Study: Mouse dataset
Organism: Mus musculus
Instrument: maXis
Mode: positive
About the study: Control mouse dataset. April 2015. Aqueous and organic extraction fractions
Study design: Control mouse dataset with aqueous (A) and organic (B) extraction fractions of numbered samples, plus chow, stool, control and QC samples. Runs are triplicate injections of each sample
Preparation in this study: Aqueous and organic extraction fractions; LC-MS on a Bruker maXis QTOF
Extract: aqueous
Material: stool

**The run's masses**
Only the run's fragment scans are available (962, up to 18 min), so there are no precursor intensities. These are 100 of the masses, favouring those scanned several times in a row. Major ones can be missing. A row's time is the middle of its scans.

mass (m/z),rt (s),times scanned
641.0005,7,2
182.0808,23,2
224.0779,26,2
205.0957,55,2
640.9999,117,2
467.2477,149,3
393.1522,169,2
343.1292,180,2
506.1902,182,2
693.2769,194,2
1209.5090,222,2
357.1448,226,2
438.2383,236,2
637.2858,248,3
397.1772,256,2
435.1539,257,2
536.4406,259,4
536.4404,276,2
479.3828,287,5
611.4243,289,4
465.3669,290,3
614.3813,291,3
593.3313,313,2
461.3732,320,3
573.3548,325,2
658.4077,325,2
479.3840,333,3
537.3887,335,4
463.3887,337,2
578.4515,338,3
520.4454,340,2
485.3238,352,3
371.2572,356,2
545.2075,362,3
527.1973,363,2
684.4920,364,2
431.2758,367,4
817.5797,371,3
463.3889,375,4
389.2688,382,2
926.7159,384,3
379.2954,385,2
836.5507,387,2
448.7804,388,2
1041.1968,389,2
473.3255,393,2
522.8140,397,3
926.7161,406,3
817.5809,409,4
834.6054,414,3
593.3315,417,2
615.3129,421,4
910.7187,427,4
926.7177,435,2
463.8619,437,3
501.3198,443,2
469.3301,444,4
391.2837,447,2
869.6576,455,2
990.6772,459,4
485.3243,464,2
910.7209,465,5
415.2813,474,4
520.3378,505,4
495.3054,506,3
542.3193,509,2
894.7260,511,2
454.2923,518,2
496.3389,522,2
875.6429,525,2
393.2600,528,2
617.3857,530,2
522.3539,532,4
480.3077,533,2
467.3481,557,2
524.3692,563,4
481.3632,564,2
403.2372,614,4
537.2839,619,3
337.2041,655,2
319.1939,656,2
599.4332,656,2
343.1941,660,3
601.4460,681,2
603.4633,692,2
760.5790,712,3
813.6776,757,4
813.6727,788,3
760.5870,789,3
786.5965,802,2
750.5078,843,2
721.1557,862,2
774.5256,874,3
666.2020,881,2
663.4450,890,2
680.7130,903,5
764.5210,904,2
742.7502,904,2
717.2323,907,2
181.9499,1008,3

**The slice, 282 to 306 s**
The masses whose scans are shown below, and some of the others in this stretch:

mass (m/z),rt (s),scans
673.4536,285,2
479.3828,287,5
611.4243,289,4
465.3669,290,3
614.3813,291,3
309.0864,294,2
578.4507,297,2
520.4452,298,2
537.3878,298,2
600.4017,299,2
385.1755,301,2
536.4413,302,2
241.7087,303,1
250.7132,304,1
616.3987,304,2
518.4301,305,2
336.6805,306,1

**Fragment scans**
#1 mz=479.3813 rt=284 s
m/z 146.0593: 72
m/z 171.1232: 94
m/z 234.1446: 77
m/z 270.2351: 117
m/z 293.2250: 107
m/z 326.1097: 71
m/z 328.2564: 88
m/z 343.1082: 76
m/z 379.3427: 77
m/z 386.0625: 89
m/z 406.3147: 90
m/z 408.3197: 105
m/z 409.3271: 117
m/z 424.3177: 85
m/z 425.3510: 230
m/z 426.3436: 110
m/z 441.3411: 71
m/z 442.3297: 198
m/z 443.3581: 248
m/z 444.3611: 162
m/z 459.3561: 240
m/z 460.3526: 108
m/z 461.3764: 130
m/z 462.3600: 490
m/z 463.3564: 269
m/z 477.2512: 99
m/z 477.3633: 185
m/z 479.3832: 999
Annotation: The ion is C28H51N2O4+. This scan alone may not settle the call.

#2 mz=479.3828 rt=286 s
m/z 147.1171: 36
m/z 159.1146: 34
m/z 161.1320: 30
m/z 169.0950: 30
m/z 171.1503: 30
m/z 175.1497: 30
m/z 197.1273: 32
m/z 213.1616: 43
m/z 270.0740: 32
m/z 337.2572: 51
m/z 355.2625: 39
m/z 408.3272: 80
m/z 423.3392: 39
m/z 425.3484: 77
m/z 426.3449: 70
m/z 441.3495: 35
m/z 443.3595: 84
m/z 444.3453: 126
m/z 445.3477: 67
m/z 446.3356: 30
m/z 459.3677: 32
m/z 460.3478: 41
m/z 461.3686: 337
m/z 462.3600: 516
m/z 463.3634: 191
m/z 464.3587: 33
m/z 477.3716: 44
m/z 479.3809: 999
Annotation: Likely formula C28H50N2O4 ([M+H]+, ion C28H51N2O4+). Likely class: Steroids and steroid derivatives.
Peak assignments: m/z 479.3809 C28H51N2O4+ precursor; m/z 461.3686 C28H49N2O3+ (loss of H2O); m/z 444.3453 C28H46NO3+ (loss of H2O + NH3); m/z 443.3595 C28H47N2O2+ (loss of 2 H2O); m/z 408.3272 C28H42NO+; m/z 213.1616 C16H21+; m/z 197.1273 C10H17N2O2+; m/z 169.0950 C8H13N2O2+; m/z 161.1320 C12H17+; m/z 147.1171 C11H15+
Chance of each structure for C28H50N2O4 [M+H]+: CC(CCC(=O)NCCCCN)C1CCC2C3C(O)C(O)C4CC(O)CCC4(C)C3CCC12C (in silico) (18%); something else (82%)

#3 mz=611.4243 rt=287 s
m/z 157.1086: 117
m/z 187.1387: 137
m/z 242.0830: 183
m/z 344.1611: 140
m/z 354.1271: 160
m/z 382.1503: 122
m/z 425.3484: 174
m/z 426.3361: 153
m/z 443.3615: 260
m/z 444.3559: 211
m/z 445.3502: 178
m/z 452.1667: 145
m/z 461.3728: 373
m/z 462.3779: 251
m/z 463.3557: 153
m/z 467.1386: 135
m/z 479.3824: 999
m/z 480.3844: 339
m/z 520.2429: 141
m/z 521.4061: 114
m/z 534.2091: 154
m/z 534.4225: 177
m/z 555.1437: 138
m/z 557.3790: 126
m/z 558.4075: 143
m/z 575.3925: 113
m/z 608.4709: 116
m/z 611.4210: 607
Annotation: Mass differences fit C5H8O4 to 479.3824. Ranked ion formulas (unconfirmed): C33H59N2O8+, score 0.13.

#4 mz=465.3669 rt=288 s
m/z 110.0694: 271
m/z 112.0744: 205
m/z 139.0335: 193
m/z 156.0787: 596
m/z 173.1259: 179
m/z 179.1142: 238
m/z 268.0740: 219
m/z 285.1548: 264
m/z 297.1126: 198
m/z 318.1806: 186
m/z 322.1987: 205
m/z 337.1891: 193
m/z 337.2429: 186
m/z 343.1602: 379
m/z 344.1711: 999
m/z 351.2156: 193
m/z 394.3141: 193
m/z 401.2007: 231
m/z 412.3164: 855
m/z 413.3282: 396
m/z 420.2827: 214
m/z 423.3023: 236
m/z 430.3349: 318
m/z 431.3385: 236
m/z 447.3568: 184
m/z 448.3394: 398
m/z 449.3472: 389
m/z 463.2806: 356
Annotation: Tentative composition C27H49N2O4+. This scan alone may not settle the call. Much of the strong signal is not assigned to this ion.

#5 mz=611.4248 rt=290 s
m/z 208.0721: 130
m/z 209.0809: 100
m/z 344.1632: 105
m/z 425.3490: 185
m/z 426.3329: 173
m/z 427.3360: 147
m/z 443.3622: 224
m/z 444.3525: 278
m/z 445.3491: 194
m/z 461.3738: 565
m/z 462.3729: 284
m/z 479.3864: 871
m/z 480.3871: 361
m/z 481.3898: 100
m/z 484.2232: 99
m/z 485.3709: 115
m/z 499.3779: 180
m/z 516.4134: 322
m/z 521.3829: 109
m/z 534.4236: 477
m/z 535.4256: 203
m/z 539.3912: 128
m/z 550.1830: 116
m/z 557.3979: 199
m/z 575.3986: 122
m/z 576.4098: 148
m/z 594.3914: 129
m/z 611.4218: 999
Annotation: Not annotated.

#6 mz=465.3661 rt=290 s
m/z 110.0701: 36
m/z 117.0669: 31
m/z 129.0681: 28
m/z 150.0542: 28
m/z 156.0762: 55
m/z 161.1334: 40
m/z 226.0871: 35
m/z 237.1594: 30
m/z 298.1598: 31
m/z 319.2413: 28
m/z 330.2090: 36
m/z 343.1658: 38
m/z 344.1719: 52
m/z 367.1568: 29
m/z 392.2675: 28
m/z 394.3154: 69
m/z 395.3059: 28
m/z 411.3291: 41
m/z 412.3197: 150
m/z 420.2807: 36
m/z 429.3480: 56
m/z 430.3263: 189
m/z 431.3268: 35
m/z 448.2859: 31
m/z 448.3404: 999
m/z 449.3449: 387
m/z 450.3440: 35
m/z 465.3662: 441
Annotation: Likely formula C27H48N2O4 ([M+H]+, ion C27H49N2O4+). Likely class: Steroids and steroid derivatives.
Peak assignments: m/z 465.3662 C27H49N2O4+ precursor; m/z 448.3404 C27H46NO4+ (loss of NH3); m/z 430.3263 C27H44NO3+ (loss of H2O + NH3); m/z 429.3480 C27H45N2O2+ (loss of 2 H2O); m/z 412.3197 C27H42NO2+ (loss of 2 H2O + NH3)
Chance of each structure for C27H48N2O4 [M+H]+: CC(CCC(=O)NCCCN)C1CCC2C3C(O)C(O)C4CC(O)CCC4(C)C3CCC12C (in silico) (15%); CC(CCC(=O)NCCCN)C1C(O)CC2C3C(O)CC4CC(O)CCC4(C)C3CCC21C (in silico) (4%); something else (81%)

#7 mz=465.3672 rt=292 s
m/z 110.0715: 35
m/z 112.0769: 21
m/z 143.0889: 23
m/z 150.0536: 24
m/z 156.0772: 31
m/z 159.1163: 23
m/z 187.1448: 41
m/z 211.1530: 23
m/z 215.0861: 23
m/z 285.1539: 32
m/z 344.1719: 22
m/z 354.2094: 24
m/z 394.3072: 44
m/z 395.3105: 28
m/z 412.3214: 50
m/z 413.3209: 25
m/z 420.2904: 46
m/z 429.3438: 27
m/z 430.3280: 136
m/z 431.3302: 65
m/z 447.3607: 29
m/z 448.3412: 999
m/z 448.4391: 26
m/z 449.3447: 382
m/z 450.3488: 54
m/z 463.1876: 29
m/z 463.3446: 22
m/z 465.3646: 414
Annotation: Likely formula C27H48N2O4 ([M+H]+, ion C27H49N2O4+). Likely class: Steroids and steroid derivatives.
Peak assignments: m/z 465.3646 C27H49N2O4+ precursor; m/z 448.3412 C27H46NO4+ (loss of NH3); m/z 430.3280 C27H44NO3+ (loss of H2O + NH3); m/z 412.3214 C27H42NO2+ (loss of 2 H2O + NH3); m/z 394.3072 C27H40NO+
Chance of each structure for C27H48N2O4 [M+H]+: CC(CCC(=O)NCCCN)C1CCC2C3C(O)C(O)C4CC(O)CCC4(C)C3CCC12C (in silico) (15%); CC(CCC(=O)NCCCN)C1C(O)CC2C3C(O)CC4CC(O)CCC4(C)C3CCC21C (in silico) (4%); something else (81%)

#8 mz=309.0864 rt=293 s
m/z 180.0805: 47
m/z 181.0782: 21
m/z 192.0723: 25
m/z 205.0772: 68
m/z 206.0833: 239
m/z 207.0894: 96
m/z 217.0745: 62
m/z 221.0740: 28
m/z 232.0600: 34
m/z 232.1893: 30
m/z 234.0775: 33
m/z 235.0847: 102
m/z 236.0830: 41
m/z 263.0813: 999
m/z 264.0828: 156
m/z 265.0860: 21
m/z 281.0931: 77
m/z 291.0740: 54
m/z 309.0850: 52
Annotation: Likely Flazin, O=C(O)c1cc2c([nH]c3ccccc32)c(-c2ccc(CO)o2)n1 (C17H12N2O4, [M+H]+). Likely class: Harmala alkaloids.
Peak assignments: m/z 309.0850 C17H13N2O4+ precursor; m/z 291.0740 C17H11N2O3+ (loss of H2O); m/z 263.0813 C16H11N2O2+ (loss of CH2O2); m/z 235.0847 C15H11N2O+ (loss of C2H2O3); m/z 217.0745 C15H9N2+ (loss of C2H4O4); m/z 206.0833 C14H10N2+•; m/z 180.0805 C13H10N+
Chance of each structure for C17H12N2O4 [M+H]+: Flazin, O=C(O)c1cc2c([nH]c3ccccc32)c(-c2ccc(CO)o2)n1 (80%); something else (20%)

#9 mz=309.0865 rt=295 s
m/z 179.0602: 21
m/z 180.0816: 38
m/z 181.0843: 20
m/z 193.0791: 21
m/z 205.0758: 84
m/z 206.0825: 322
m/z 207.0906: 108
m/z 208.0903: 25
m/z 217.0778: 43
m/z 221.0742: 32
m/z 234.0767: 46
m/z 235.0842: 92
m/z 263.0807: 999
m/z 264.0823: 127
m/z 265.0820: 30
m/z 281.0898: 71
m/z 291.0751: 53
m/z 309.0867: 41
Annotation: Likely Flazin, O=C(O)c1cc2c([nH]c3ccccc32)c(-c2ccc(CO)o2)n1 (C17H12N2O4, [M+H]+). Likely class: Harmala alkaloids.
Peak assignments: m/z 309.0867 C17H13N2O4+ precursor; m/z 291.0751 C17H11N2O3+ (loss of H2O); m/z 281.0898 C16H13N2O3+ (loss of CO); m/z 263.0807 C16H11N2O2+ (loss of CH2O2); m/z 235.0842 C15H11N2O+ (loss of C2H2O3); m/z 207.0906 C14H11N2+; m/z 206.0825 C14H10N2+•; m/z 205.0758 C14H9N2+
Chance of each structure for C17H12N2O4 [M+H]+: Flazin, O=C(O)c1cc2c([nH]c3ccccc32)c(-c2ccc(CO)o2)n1 (80%); something else (20%)

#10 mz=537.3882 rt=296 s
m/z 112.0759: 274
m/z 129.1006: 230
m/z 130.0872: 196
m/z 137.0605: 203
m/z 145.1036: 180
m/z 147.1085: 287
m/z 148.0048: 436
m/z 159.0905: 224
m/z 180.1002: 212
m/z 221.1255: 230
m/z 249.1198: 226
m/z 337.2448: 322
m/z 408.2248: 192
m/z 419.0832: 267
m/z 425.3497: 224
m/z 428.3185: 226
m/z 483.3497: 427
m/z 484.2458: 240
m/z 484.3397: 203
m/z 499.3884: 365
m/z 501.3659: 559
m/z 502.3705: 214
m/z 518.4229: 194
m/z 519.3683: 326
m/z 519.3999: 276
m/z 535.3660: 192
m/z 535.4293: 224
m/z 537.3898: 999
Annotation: Tentative composition C30H53N2O6+.

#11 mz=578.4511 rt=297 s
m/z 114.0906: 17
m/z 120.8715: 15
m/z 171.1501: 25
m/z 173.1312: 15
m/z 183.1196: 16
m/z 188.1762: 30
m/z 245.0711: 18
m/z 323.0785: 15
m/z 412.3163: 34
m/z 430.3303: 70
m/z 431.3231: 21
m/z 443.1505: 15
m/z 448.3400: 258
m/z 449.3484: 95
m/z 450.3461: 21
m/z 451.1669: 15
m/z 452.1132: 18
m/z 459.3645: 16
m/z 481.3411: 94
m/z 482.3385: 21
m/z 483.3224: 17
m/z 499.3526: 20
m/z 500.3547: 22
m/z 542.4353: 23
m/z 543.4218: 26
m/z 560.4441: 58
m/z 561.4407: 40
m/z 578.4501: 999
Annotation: Tentative composition C33H60N3O5+.
Peak assignments: m/z 578.4501 C33H60N3O5+ precursor; m/z 560.4441 C33H58N3O4+ (loss of H2O); m/z 449.3484 C30H45N2O+; m/z 448.3400 C27H46NO4+; m/z 431.3231 C26H43N2O3+; m/z 430.3303 C27H44NO3+; m/z 412.3163 C22H42N3O4+; m/z 173.1312 C13H17+; m/z 114.0906 C6H12NO+
Chance of each structure for C33H59N3O5 [M+H]+: CC(=O)NCCCCNCCCNC(=O)CCC(C)C1CCC2C3C(O)C(O)C4CC(O)CCC4(C)C3CCC12C (39%); N-acetyl-spermidine-CA, CC(=O)NCCCCNCCCNC(=O)CCC(C)C1CCC2C3C(O)CC4CC(O)CCC4(C)C3CC(O)C12C (3%); something else (58%)

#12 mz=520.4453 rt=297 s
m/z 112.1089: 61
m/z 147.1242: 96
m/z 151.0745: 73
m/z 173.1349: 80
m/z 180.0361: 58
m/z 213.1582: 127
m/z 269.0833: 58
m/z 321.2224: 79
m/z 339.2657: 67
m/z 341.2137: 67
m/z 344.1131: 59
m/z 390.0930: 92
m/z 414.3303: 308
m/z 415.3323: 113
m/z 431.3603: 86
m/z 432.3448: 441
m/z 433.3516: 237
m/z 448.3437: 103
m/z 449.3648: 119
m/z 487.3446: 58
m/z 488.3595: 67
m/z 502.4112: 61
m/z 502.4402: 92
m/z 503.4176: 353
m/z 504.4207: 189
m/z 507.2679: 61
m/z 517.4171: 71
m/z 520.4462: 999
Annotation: The ion is C31H58N3O3+.

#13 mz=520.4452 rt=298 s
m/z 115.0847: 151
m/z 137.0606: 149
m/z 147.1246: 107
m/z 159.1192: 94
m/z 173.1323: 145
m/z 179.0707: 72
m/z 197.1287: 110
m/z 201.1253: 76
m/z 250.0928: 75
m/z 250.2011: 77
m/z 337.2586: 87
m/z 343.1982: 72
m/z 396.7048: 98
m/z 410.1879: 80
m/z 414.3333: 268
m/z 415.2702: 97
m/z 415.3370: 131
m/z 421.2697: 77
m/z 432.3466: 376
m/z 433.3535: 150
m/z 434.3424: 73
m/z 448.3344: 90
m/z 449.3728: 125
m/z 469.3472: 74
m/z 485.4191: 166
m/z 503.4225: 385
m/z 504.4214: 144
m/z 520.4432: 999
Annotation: Tentative composition C31H58N3O3+.

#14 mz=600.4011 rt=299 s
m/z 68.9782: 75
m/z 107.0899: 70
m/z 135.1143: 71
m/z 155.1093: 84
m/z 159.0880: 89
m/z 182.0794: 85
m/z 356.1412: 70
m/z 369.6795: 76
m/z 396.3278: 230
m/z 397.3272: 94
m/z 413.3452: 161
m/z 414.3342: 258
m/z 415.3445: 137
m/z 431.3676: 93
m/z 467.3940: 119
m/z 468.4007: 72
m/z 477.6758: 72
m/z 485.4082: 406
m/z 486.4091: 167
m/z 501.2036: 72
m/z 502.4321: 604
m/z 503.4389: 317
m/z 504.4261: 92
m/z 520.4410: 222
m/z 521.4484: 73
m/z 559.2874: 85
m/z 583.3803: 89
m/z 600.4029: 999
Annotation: Tentative composition C31H58N3O6S+.
Peak assignments: m/z 600.4029 C31H58N3O6S+ precursor; m/z 520.4410 C31H58N3O3+ (loss of SO3); m/z 503.4389 C31H57N3O2+•; m/z 485.4082 C28H57N2O2S+; m/z 468.4007 C28H54NO4+; m/z 414.3342 C27H44NO2+; m/z 413.3452 C25H49O2S+; m/z 397.3272 C24H45O4+; m/z 396.3278 C24H46NOS+; m/z 356.1412 C16H24N2O5S+•; m/z 182.0794 C9H12NO3+; m/z 68.9782 C3HS+

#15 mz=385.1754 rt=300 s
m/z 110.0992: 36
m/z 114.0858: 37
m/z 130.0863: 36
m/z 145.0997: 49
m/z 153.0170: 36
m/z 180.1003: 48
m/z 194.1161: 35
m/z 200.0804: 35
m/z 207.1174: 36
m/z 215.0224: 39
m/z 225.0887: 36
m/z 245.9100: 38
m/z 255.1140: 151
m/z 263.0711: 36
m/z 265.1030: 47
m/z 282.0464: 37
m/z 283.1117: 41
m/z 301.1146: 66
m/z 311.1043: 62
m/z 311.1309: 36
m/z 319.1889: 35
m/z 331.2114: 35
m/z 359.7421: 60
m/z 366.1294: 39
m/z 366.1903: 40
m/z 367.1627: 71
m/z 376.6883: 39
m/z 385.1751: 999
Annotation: Tentative composition C21H25N2O5+.

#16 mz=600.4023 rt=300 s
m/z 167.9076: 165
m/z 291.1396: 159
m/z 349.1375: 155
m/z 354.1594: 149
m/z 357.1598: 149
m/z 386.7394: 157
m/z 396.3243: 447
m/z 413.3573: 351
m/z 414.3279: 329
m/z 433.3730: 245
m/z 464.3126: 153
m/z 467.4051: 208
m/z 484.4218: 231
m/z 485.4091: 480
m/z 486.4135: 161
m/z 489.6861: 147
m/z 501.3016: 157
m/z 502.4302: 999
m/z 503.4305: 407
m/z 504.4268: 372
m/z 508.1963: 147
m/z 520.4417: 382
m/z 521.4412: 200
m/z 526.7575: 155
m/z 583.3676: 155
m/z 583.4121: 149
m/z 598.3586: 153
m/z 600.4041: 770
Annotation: Tentative composition C31H58N3O6S+.
Peak assignments: m/z 600.4041 C31H58N3O6S+ precursor; m/z 520.4417 C31H58N3O3+ (loss of SO3); m/z 485.4091 C28H57N2O2S+; m/z 467.4051 C29H55O4+; m/z 414.3279 C22H44N3O4+; m/z 413.3573 C24H49N2OS+; m/z 357.1598 C17H27NO5S+•; m/z 354.1594 C17H26N2O4S+•; m/z 291.1396 C17H23O2S+

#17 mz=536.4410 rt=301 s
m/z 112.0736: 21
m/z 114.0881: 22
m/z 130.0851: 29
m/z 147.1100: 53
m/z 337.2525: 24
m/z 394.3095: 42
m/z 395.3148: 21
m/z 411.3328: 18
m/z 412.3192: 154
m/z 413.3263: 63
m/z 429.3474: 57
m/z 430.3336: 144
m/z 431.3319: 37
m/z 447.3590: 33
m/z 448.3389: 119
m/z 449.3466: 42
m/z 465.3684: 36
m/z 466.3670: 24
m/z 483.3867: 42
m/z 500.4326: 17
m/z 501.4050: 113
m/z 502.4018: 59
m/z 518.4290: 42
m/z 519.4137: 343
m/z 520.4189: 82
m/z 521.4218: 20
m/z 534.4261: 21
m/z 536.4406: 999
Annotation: Likely formula C31H57N3O4 ([M+H]+, ion C31H58N3O4+). Likely class: Steroids and steroid derivatives.
Peak assignments: m/z 536.4406 C31H58N3O4+ precursor; m/z 519.4137 C31H55N2O4+ (loss of NH3); m/z 518.4290 C31H56N3O3+ (loss of H2O); m/z 502.4018 C30H52N3O3+; m/z 501.4050 C31H53N2O3+ (loss of H2O + NH3); m/z 465.3684 C27H49N2O4+ (loss of C4H9N); m/z 449.3466 C27H47NO4+•; m/z 448.3389 C27H46NO4+ (loss of C4H12N2); m/z 130.0851 C6H12NO2+
Chance of each structure for C31H57N3O4 [M+H]+: CC(CCC(=O)NCCCNCCCCN)C1CCC2C3C(O)C(O)C4CC(O)CCC4(C)C3CCC12C (in silico) (11%); Spermidine-CA, CC(CCC(=O)NCCCNCCCCN)C1CCC2C3C(O)CC4CC(O)CCC4(C)C3CC(O)C12C (in silico) (3%); something else (86%)

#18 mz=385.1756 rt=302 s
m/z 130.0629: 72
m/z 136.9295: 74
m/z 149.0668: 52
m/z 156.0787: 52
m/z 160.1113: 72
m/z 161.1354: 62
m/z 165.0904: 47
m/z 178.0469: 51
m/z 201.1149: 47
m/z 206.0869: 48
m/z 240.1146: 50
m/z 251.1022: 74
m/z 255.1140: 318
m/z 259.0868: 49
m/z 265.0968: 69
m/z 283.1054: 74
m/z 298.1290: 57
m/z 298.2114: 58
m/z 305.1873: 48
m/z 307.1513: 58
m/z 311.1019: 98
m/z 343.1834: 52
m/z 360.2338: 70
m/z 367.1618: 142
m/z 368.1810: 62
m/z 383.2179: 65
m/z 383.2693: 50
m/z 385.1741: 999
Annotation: Small ions: 160.1113 C11H14N+. Ranked ion formulas (unconfirmed): C16H30N2NaO5S+, score 0.14.

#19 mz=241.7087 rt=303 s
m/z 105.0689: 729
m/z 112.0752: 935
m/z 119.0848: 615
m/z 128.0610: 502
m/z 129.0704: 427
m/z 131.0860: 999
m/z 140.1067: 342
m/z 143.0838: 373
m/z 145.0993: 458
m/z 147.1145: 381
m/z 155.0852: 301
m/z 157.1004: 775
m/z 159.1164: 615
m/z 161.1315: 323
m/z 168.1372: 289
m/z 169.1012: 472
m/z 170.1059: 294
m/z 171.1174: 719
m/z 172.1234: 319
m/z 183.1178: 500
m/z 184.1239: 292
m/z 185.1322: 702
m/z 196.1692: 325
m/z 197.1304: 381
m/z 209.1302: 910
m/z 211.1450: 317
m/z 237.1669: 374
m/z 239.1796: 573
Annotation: No confident match or formula.

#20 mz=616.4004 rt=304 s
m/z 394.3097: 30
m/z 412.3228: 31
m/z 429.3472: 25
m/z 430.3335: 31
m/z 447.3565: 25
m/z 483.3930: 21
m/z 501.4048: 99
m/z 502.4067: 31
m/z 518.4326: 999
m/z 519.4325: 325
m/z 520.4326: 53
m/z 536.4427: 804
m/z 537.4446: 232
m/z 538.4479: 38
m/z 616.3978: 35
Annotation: Likely formula C31H57N3O7S ([M+H]+, ion C31H58N3O7S+). Likely class: Steroids and steroid derivatives.
Peak assignments: m/z 616.3978 C31H58N3O7S+ precursor; m/z 536.4427 C31H58N3O4+ (loss of SO3); m/z 518.4326 C31H56N3O3+ (loss of H2O4S); m/z 501.4048 C28H57N2O3S+
Chance of each structure for C31H57N3O7S [M+H]+: CC(CCC(=O)NCCCCNCCCN)C1CCC2C3C(O)CC4CC(OS(=O)(=O)O)CCC4(C)C3CC(O)C12C (in silico) (7%); CC(CCC(=O)NCCCNCCCCN)C1CCC2C3C(O)CC4CC(OS(=O)(=O)O)CCC4(C)C3CC(O)C12C (in silico) (7%); something else (86%)

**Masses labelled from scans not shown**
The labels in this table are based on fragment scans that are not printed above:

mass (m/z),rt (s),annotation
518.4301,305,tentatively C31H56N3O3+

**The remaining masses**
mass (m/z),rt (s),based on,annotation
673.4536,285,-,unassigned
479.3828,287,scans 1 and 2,probably C28H50N2O4 [M+H]+
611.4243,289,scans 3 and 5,unassigned
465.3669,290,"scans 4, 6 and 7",probably C27H48N2O4 [M+H]+
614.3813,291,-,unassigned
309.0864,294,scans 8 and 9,"likely Flazin, C17H12N2O4 [M+H]+"
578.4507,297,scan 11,tentatively C33H60N3O5+
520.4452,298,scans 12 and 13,probably C31H58N3O3+
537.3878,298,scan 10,tentatively C30H53N2O6+
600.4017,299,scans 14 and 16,tentatively C31H58N3O6S+
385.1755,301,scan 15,tentatively C21H25N2O5+
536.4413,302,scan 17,probably C31H57N3O4 [M+H]+
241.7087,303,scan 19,unassigned
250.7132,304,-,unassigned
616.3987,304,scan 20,probably C31H57N3O7S [M+H]+
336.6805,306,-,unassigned